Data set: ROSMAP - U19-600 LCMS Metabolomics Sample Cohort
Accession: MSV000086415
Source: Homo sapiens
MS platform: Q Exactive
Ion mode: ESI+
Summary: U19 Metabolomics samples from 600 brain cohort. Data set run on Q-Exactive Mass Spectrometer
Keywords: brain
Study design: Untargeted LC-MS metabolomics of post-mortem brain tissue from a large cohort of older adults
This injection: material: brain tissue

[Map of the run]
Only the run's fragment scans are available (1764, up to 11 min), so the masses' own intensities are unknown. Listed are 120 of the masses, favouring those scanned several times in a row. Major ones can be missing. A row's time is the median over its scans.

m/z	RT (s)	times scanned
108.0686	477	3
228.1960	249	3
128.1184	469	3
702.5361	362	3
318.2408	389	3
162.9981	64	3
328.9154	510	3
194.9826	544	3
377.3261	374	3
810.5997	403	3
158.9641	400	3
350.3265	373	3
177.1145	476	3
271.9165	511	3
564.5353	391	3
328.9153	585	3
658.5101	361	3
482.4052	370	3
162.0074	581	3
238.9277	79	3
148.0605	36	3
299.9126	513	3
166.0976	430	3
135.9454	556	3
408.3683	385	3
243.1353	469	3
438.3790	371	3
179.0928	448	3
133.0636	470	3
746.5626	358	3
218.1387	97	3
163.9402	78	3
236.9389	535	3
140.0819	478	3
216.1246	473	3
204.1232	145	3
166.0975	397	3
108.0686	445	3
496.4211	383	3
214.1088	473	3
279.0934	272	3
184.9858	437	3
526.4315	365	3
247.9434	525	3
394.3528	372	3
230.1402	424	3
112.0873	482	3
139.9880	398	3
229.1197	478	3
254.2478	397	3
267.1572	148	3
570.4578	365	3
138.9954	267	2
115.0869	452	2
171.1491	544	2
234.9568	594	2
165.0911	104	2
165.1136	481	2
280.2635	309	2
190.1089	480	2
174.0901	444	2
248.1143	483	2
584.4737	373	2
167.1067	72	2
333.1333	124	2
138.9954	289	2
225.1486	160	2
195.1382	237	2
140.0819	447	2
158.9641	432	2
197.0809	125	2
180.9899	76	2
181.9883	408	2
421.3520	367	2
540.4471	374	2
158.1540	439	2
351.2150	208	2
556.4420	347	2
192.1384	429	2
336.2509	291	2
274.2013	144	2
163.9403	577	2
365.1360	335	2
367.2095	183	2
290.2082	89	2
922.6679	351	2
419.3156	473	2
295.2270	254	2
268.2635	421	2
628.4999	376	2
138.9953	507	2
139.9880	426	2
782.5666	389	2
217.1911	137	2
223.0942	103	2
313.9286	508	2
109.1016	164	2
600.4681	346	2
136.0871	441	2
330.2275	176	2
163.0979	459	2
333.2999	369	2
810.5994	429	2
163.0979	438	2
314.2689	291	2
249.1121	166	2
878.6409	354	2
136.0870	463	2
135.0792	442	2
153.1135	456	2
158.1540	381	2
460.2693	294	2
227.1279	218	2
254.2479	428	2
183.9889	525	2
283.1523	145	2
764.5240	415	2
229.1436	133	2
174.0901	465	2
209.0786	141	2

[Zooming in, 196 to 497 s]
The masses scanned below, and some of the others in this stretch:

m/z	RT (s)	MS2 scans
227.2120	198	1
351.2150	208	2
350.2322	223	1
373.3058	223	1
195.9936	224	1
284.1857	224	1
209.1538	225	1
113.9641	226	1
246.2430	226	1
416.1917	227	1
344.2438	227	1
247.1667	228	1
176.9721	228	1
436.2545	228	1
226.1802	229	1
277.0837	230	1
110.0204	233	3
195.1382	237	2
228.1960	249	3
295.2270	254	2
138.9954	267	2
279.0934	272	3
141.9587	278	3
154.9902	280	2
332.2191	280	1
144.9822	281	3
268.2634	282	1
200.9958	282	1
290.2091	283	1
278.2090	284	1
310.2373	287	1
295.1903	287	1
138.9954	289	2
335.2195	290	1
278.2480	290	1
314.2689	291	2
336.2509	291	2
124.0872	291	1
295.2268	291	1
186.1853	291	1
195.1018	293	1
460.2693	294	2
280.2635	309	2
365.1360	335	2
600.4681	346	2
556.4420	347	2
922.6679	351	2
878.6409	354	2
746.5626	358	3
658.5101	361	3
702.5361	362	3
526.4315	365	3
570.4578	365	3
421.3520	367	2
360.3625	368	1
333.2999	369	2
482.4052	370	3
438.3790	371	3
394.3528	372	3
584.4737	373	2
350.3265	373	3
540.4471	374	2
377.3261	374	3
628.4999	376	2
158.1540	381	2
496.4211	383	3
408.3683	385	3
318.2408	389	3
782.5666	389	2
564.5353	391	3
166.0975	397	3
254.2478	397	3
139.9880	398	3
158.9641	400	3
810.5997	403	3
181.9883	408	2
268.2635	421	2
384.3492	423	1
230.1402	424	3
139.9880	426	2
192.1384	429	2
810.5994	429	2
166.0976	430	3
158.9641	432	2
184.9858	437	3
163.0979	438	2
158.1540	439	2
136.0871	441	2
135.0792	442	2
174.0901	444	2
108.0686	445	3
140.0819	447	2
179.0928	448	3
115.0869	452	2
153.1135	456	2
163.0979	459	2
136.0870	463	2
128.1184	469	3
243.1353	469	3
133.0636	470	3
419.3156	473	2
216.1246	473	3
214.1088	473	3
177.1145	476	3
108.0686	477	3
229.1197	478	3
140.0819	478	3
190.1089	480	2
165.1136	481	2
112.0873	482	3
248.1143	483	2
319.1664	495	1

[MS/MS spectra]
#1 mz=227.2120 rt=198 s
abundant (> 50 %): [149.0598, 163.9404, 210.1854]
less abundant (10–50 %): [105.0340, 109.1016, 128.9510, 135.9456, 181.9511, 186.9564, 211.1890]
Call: Best ion formula, uncertain: C13H27N2O+. This spectrum alone may not be enough to confirm it. Some main peaks are unassigned, so the spectrum may be mixed.

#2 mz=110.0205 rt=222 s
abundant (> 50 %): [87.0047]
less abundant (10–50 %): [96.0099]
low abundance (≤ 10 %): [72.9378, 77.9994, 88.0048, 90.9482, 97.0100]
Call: Reads as inorganic or metal-containing ion. This scan alone may not settle the call.

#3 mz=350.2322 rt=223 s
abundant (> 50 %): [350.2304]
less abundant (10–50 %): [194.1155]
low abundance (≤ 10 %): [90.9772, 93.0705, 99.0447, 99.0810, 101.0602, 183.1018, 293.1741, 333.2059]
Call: Neutral losses: NH3 to 333.2059. Low-mass fragments fit 101.0602 C5H9O2+, 99.0810 C6H11O+, 99.0447 C5H7O2+, 93.0705 C7H9+.

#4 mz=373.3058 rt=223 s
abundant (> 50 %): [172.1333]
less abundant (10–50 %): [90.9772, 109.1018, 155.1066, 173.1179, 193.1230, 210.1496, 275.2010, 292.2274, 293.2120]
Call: Low-mass fragments fit 173.1179 C9H17O3+, 172.1333 C9H18NO2+, 109.1018 C8H13+.

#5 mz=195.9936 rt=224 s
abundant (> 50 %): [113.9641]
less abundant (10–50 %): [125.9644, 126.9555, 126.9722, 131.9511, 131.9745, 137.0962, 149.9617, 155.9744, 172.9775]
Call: Reads as inorganic or metal-containing ion.

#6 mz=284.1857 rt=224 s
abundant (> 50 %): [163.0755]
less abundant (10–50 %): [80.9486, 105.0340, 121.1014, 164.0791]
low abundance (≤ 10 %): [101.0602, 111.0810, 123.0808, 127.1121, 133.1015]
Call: Ion C15H26NO4+, likely [M+NH4]+ of C15H22O4; structure open. Some main peaks are unassigned, so the spectrum may be mixed.

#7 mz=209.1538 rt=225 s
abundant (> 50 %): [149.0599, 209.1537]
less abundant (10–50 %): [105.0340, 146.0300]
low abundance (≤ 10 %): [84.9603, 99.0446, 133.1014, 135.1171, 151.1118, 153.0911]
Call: Best ion formula, uncertain: C13H21O2+. Some main peaks are unassigned, so the spectrum may be mixed.

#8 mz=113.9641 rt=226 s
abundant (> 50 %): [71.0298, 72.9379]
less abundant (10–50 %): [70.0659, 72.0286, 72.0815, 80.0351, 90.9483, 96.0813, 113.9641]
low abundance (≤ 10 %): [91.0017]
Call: Unassigned.

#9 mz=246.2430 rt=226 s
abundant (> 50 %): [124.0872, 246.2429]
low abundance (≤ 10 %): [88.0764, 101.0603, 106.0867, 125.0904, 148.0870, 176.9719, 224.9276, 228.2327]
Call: Best ion formula, uncertain: C14H32NO2+.

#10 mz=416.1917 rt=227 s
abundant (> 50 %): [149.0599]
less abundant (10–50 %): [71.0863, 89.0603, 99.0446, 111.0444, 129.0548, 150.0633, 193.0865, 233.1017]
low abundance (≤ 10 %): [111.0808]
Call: Best ion formula, uncertain: C19H30NO9+.
Peak formulas, by exact mass: 71.0863 C5H11+ | 89.0603 C4H9O2+ | 99.0446 C5H7O2+ | 111.0444 C6H7O2+ | 111.0808 C7H11O+ | 129.0548 C6H9O3+ | 149.0599 C9H9O2+ | 193.0865 C11H13O3+ | 233.1017 C10H17O6+

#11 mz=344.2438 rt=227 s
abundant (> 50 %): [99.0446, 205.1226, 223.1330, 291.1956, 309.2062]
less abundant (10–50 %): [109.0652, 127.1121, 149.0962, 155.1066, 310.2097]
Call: Ion C18H34NO5+, likely [M+NH4]+ of C18H30O5; structure open.
Peak formulas, by exact mass: 99.0446 C5H7O2+ | 109.0652 C7H9O+ | 127.1121 C8H15O+ | 149.0962 C10H13O+ | 155.1066 C9H15O2+ | 291.1956 C18H27O3+ (loss of 2 H2O + NH3) | 309.2062 C18H29O4+ (loss of H2O + NH3)

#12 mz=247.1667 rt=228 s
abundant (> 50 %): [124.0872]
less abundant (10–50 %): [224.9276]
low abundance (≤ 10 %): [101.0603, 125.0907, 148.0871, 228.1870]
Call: Best ion formula, uncertain: C12H19N6+.
Peak formulas, by exact mass: 124.0872 C6H10N3+

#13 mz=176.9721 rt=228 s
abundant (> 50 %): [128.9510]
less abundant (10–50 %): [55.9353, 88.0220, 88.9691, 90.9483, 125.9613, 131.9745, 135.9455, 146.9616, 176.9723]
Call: Reads as inorganic or metal-containing ion.

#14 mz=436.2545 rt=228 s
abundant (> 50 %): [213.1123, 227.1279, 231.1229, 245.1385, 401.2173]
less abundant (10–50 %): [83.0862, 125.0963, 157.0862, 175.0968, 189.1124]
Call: Best ion formula, uncertain: C20H38NO9+.
Peak formulas, by exact mass: 83.0862 C6H11+ | 125.0963 C8H13O+ | 157.0862 C8H13O3+ | 175.0968 C8H15O4+ | 189.1124 C9H17O4+ | 213.1123 C11H17O4+ | 227.1279 C12H19O4+ | 231.1229 C11H19O5+ | 245.1385 C12H21O5+ | 401.2173 C20H33O8+ (loss of H2O + NH3)

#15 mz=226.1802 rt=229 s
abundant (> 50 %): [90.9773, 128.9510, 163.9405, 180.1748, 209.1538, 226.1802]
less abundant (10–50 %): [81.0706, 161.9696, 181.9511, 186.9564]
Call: Best ion formula, uncertain: C13H24NO2+.
Peak formulas, by exact mass: 81.0706 C6H9+ | 180.1748 C12H22N+ (loss of CH2O2) | 209.1538 C13H21O2+ (loss of NH3) | 226.1802 C13H24NO2+ (precursor)

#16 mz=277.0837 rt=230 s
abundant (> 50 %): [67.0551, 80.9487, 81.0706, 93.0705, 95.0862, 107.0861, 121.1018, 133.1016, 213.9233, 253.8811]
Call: Low-mass fragments fit 133.1016 C10H13+, 121.1018 C9H13+, 107.0861 C8H11+, 95.0862 C7H11+, 93.0705 C7H9+.

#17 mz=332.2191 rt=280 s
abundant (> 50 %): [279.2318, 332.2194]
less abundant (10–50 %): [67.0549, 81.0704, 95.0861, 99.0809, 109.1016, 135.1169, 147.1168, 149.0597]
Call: Best ion formula, uncertain: C18H31NNaO3+. This scan alone may not settle the call.
Peak formulas, by exact mass: 67.0549 C5H7+ | 81.0704 C6H9+ | 95.0861 C7H11+ | 99.0809 C6H11O+ | 109.1016 C8H13+ | 135.1169 C10H15+ | 147.1168 C11H15+ | 149.0597 C9H9O2+ | 279.2318 C18H31O2+ (loss of NNaO) | 332.2194 C18H31NNaO3+ (precursor)

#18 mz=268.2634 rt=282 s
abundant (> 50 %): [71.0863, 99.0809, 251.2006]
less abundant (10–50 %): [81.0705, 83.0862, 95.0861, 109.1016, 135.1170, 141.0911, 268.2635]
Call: Best ion formula, uncertain: C17H34NO+.
Peak formulas, by exact mass: 71.0863 C5H11+ | 81.0705 C6H9+ | 83.0862 C6H11+ | 95.0861 C7H11+ | 99.0809 C6H11O+ | 109.1016 C8H13+ | 135.1170 C10H15+ | 268.2635 C17H34NO+ (precursor)

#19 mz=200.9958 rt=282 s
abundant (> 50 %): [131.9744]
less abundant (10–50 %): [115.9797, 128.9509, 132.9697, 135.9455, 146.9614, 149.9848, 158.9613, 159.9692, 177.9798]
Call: Reads as inorganic or metal-containing ion.

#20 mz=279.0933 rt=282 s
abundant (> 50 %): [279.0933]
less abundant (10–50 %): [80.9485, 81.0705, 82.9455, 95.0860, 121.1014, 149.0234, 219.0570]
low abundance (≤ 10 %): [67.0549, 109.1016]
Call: Best ion formula, uncertain: C18H16OP+.

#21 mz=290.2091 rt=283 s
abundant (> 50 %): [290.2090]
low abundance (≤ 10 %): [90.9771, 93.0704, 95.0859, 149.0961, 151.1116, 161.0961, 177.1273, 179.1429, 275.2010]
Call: Ion formula C16H29NNaO2+; adduct and structure open. This ion alone may not settle the call.
Peak formulas, by exact mass: 93.0704 C7H9+ | 95.0859 C7H11+ | 149.0961 C10H13O+ | 151.1116 C10H15O+ | 177.1273 C12H17O+ | 179.1429 C12H19O+ | 290.2090 C16H29NNaO2+ (precursor)

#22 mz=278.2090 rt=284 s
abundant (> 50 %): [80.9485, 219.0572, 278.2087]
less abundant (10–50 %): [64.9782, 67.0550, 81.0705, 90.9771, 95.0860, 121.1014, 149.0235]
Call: Ion formula C15H29NNaO2+; adduct and structure open. This ion alone may not settle the call.

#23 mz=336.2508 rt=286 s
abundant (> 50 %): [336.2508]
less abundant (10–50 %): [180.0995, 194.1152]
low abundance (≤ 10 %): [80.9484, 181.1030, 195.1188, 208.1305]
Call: Best ion formula, uncertain: C18H35NNaO3+. This scan alone may not settle the call.
Chance of each structure for C18H35NO3 [M+Na]+: N-palmitoylglycine, CCCCCCCCCCCCCCCC(=O)NCC(=O)O 0.33 | 9-(nonanoylamino)nonanoic Acid, CCCCCCCCC(=O)NCCCCCCCCC(=O)O 0.04 | something else 0.63
Peak formulas, by exact mass: 180.0995 C8H15NNaO2+ | 194.1152 C9H17NNaO2+ | 208.1305 C10H19NNaO2+ | 336.2508 C18H35NNaO3+ (precursor)

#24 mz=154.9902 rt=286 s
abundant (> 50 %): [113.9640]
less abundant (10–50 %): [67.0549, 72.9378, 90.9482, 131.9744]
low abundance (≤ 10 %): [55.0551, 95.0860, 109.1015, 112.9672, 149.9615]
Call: Reads as inorganic or metal-containing ion.

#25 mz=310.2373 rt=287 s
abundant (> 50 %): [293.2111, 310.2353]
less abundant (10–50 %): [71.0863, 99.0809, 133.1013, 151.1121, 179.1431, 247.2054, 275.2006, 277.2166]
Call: Neutral losses: NH3 to 293.2111, H2O + NH3 to 275.2006. Low-mass fragments fit 151.1121 C10H15O+, 133.1013 C10H13+, 99.0809 C6H11O+.

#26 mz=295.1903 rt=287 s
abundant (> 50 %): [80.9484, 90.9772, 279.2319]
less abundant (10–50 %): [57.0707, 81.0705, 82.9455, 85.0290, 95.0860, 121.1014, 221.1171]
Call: Best ion formula, uncertain: C17H27O4+.
Peak formulas, by exact mass: 57.0707 C4H9+ | 81.0705 C6H9+ | 85.0290 C4H5O2+ | 95.0860 C7H11+ | 121.1014 C9H13+ | 221.1171 C13H17O3+ (loss of C4H10O)

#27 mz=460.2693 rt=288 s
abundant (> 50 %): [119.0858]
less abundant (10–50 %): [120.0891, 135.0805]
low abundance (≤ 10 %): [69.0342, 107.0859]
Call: Formula candidates: C26H38NO6+ 0.82. If C26H38NO6+: fragments: 135.0805 C9H11O+, 119.0858 C9H11+, 107.0859 C8H11+. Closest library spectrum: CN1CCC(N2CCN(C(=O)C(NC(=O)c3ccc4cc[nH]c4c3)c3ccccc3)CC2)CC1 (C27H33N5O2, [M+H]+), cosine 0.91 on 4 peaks; too weak to name it.

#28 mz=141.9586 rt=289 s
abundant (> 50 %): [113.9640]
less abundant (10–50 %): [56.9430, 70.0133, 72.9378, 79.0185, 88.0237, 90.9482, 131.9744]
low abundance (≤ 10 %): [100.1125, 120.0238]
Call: Reads as inorganic or metal-containing ion.

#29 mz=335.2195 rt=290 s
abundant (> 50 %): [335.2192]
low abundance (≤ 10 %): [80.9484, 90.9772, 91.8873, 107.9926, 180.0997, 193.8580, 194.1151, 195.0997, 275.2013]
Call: Ion formula C18H32NaO4+; adduct and structure open. This scan alone may not settle the call.

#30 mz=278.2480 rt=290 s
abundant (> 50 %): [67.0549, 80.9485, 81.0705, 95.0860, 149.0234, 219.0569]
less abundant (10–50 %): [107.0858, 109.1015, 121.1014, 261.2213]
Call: Best ion formula, uncertain: C18H32NO+.
Peak formulas, by exact mass: 67.0549 C5H7+ | 81.0705 C6H9+ | 95.0860 C7H11+ | 107.0858 C8H11+ | 109.1015 C8H13+ | 121.1014 C9H13+ | 261.2213 C18H29O+ (loss of NH3)

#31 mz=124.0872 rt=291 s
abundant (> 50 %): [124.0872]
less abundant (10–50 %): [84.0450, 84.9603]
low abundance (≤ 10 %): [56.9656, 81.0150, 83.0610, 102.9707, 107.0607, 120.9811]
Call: Best ion formula, uncertain: C6H10N3+. This scan alone may not settle the call.

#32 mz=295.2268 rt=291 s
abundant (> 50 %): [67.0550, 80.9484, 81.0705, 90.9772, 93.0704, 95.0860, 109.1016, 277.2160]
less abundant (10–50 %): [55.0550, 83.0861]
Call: Ion C18H31O3+, likely [M+H]+ of C18H30O3; structure open.
Peak formulas, by exact mass: 55.0550 C4H7+ | 67.0550 C5H7+ | 81.0705 C6H9+ | 83.0861 C6H11+ | 93.0704 C7H9+ | 95.0860 C7H11+ | 109.1016 C8H13+ | 277.2160 C18H29O2+ (loss of H2O)

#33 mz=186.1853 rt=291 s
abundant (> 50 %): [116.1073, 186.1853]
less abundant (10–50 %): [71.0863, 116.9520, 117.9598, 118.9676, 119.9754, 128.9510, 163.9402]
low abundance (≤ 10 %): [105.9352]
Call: Ion C11H24NO+, likely [M+H]+ of C11H23NO; structure open.

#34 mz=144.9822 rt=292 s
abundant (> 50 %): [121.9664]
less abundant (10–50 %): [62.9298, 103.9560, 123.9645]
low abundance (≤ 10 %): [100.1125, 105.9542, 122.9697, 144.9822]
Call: Reads as inorganic or metal-containing ion.

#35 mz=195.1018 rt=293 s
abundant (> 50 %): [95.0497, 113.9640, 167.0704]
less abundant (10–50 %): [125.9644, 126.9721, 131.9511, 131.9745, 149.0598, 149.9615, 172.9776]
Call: Ion C11H15O3+, likely [M+H]+ of C11H14O3; structure open. Some main peaks are unassigned, so the spectrum may be mixed.

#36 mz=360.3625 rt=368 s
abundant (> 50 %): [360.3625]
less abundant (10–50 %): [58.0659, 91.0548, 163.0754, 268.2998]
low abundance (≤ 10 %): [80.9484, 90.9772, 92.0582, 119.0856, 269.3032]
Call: Ion formula C25H46N+; adduct and structure open. Likely class: Benzene and substituted derivatives. This scan alone may not settle the call.
Peak formulas, by exact mass: 58.0659 C3H8N+ | 91.0548 C7H7+ | 119.0856 C9H11+ | 268.2998 C18H38N+ (loss of C7H8) | 360.3625 C25H46N+ (precursor)

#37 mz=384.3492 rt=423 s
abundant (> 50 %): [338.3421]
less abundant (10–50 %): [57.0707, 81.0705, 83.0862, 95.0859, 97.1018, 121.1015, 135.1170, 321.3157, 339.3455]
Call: Low-mass fragments fit 135.1170 C10H15+, 121.1015 C9H13+, 97.1018 C7H13+, 95.0859 C7H11+, 81.0705 C6H9+.

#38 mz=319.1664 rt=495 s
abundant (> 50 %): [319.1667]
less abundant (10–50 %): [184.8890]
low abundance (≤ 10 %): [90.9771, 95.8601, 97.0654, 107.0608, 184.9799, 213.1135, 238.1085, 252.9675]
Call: Low-mass fragments fit 107.0608 C6H7N2+, 97.0654 C6H9O+.

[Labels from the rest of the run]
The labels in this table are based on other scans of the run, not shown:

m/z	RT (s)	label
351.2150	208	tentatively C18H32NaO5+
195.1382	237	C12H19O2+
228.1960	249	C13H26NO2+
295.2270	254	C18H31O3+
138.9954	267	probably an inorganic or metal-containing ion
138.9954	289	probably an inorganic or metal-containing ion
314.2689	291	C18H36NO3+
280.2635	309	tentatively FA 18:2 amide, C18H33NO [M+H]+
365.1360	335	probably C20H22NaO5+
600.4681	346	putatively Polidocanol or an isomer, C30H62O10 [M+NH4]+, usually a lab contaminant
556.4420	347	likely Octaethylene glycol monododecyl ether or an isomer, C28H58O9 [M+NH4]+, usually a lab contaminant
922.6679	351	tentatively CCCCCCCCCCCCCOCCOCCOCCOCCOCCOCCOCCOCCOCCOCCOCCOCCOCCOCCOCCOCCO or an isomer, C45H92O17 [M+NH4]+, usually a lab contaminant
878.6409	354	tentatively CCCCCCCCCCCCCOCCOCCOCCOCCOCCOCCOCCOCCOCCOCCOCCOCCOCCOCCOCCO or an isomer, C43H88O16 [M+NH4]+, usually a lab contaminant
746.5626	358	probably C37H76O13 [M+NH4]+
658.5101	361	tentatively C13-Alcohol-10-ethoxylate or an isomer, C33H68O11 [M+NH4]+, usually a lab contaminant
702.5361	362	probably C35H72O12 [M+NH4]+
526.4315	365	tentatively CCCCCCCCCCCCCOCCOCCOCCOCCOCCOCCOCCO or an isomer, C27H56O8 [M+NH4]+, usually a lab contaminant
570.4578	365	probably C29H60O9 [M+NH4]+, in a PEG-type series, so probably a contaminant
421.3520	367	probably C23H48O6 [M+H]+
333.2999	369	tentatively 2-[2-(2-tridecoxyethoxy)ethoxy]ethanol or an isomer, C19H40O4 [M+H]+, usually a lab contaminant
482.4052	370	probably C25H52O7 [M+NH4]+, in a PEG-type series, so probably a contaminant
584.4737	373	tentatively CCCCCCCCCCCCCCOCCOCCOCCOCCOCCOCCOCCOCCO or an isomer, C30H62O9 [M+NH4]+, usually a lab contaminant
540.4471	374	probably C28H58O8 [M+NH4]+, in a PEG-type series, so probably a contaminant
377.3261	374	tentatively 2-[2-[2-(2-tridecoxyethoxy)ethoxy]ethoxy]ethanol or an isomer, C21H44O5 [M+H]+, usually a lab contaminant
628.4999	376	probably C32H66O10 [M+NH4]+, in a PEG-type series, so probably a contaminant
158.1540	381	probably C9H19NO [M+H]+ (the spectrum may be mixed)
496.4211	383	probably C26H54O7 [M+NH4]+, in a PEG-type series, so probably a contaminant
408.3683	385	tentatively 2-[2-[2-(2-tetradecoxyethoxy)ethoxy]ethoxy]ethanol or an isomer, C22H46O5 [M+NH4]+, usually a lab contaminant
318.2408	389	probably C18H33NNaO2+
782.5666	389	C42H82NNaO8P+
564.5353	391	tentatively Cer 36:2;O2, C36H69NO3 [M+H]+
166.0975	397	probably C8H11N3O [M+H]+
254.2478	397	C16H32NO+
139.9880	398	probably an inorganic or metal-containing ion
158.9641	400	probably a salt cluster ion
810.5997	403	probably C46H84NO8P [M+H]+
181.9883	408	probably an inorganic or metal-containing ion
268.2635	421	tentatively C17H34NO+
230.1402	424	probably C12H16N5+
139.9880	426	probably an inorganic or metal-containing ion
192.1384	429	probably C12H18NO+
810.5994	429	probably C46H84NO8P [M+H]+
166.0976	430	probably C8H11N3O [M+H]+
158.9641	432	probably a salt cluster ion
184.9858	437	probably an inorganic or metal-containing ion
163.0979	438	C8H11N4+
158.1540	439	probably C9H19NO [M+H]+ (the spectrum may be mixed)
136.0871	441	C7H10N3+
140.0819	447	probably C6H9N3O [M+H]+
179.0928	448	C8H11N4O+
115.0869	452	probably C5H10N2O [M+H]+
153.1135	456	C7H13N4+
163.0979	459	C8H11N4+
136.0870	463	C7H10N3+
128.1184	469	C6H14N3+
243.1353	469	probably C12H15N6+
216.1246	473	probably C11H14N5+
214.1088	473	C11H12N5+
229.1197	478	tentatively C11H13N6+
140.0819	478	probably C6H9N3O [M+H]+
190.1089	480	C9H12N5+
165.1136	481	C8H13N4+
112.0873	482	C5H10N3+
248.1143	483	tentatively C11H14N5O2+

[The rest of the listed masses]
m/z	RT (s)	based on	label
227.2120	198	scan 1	tentatively C13H27N2O+ (the spectrum may be mixed)
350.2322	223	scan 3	unknown
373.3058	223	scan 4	unknown
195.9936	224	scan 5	probably an inorganic or metal-containing ion
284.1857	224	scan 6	probably C15H22O4 [M+NH4]+ (the spectrum may be mixed)
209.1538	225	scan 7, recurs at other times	tentatively C13H21O2+ (the spectrum may be mixed) (perhaps background, or a peak's tail)
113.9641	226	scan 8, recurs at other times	unknown (perhaps background, or a peak's tail)
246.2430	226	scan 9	tentatively C14H32NO2+
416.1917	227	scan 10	tentatively C19H30NO9+
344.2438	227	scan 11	probably C18H30O5 [M+NH4]+
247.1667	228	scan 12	tentatively C12H19N6+
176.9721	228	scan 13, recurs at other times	probably an inorganic or metal-containing ion (perhaps background, or a peak's tail)
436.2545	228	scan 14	tentatively C20H38NO9+
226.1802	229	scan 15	tentatively C13H24NO2+
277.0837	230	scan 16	unknown
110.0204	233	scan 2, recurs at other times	probably an inorganic or metal-containing ion (perhaps background, or a peak's tail)
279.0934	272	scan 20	tentatively C18H16OP+
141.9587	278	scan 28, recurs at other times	probably an inorganic or metal-containing ion (perhaps background, or a peak's tail)
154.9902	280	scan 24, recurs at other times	probably an inorganic or metal-containing ion (perhaps background, or a peak's tail)
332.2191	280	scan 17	tentatively C18H31NNaO3+
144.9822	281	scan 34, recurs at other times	probably an inorganic or metal-containing ion (perhaps background, or a peak's tail)
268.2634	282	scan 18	tentatively C17H34NO+
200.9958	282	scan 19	probably an inorganic or metal-containing ion
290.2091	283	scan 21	probably C16H29NNaO2+
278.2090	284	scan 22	probably C15H29NNaO2+
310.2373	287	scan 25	unknown
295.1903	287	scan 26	tentatively C17H27O4+
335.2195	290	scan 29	probably C18H32NaO4+
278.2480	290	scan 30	tentatively C18H32NO+
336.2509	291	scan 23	tentatively C18H35NNaO3+
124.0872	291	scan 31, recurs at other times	tentatively C6H10N3+ (perhaps background, or a peak's tail)
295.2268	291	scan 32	probably C18H30O3 [M+H]+
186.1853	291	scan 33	probably C11H23NO [M+H]+
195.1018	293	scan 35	probably C11H14O3 [M+H]+ (the spectrum may be mixed)
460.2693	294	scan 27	unknown
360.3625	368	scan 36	probably C25H46N+
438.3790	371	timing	probably [M+NH4]+ of the molecule that gives 421.3520 (C23H48O6)
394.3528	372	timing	probably [M+NH4]+ of the molecule that gives 377.3261 (C21H44O5), usually a lab contaminant
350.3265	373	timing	probably [M+NH4]+ of the molecule that gives 333.2999 (tentatively 2-[2-(2-tridecoxyethoxy)ethoxy]ethanol or an isomer), usually a lab contaminant
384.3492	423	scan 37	unknown
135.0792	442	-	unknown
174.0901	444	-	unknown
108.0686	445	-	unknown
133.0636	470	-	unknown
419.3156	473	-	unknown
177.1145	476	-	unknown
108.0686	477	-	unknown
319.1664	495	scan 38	unknown

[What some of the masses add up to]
- At 367 s, 2 masses probably come from one molecule, C23H48O6: 421.3520 [M+H]+ and 438.3790 [M+NH4]+.
- At 369 s, 2 masses probably come from one molecule, tentatively 2-[2-(2-tridecoxyethoxy)ethoxy]ethanol or an isomer (C19H40O4), usually a lab contaminant: 333.2999 [M+H]+ and 350.3265 [M+NH4]+.
- At 374 s, 2 masses probably come from one molecule, tentatively 2-[2-[2-(2-tridecoxyethoxy)ethoxy]ethoxy]ethanol or an isomer (C21H44O5), usually a lab contaminant: 377.3261 [M+H]+ and 394.3528 [M+NH4]+.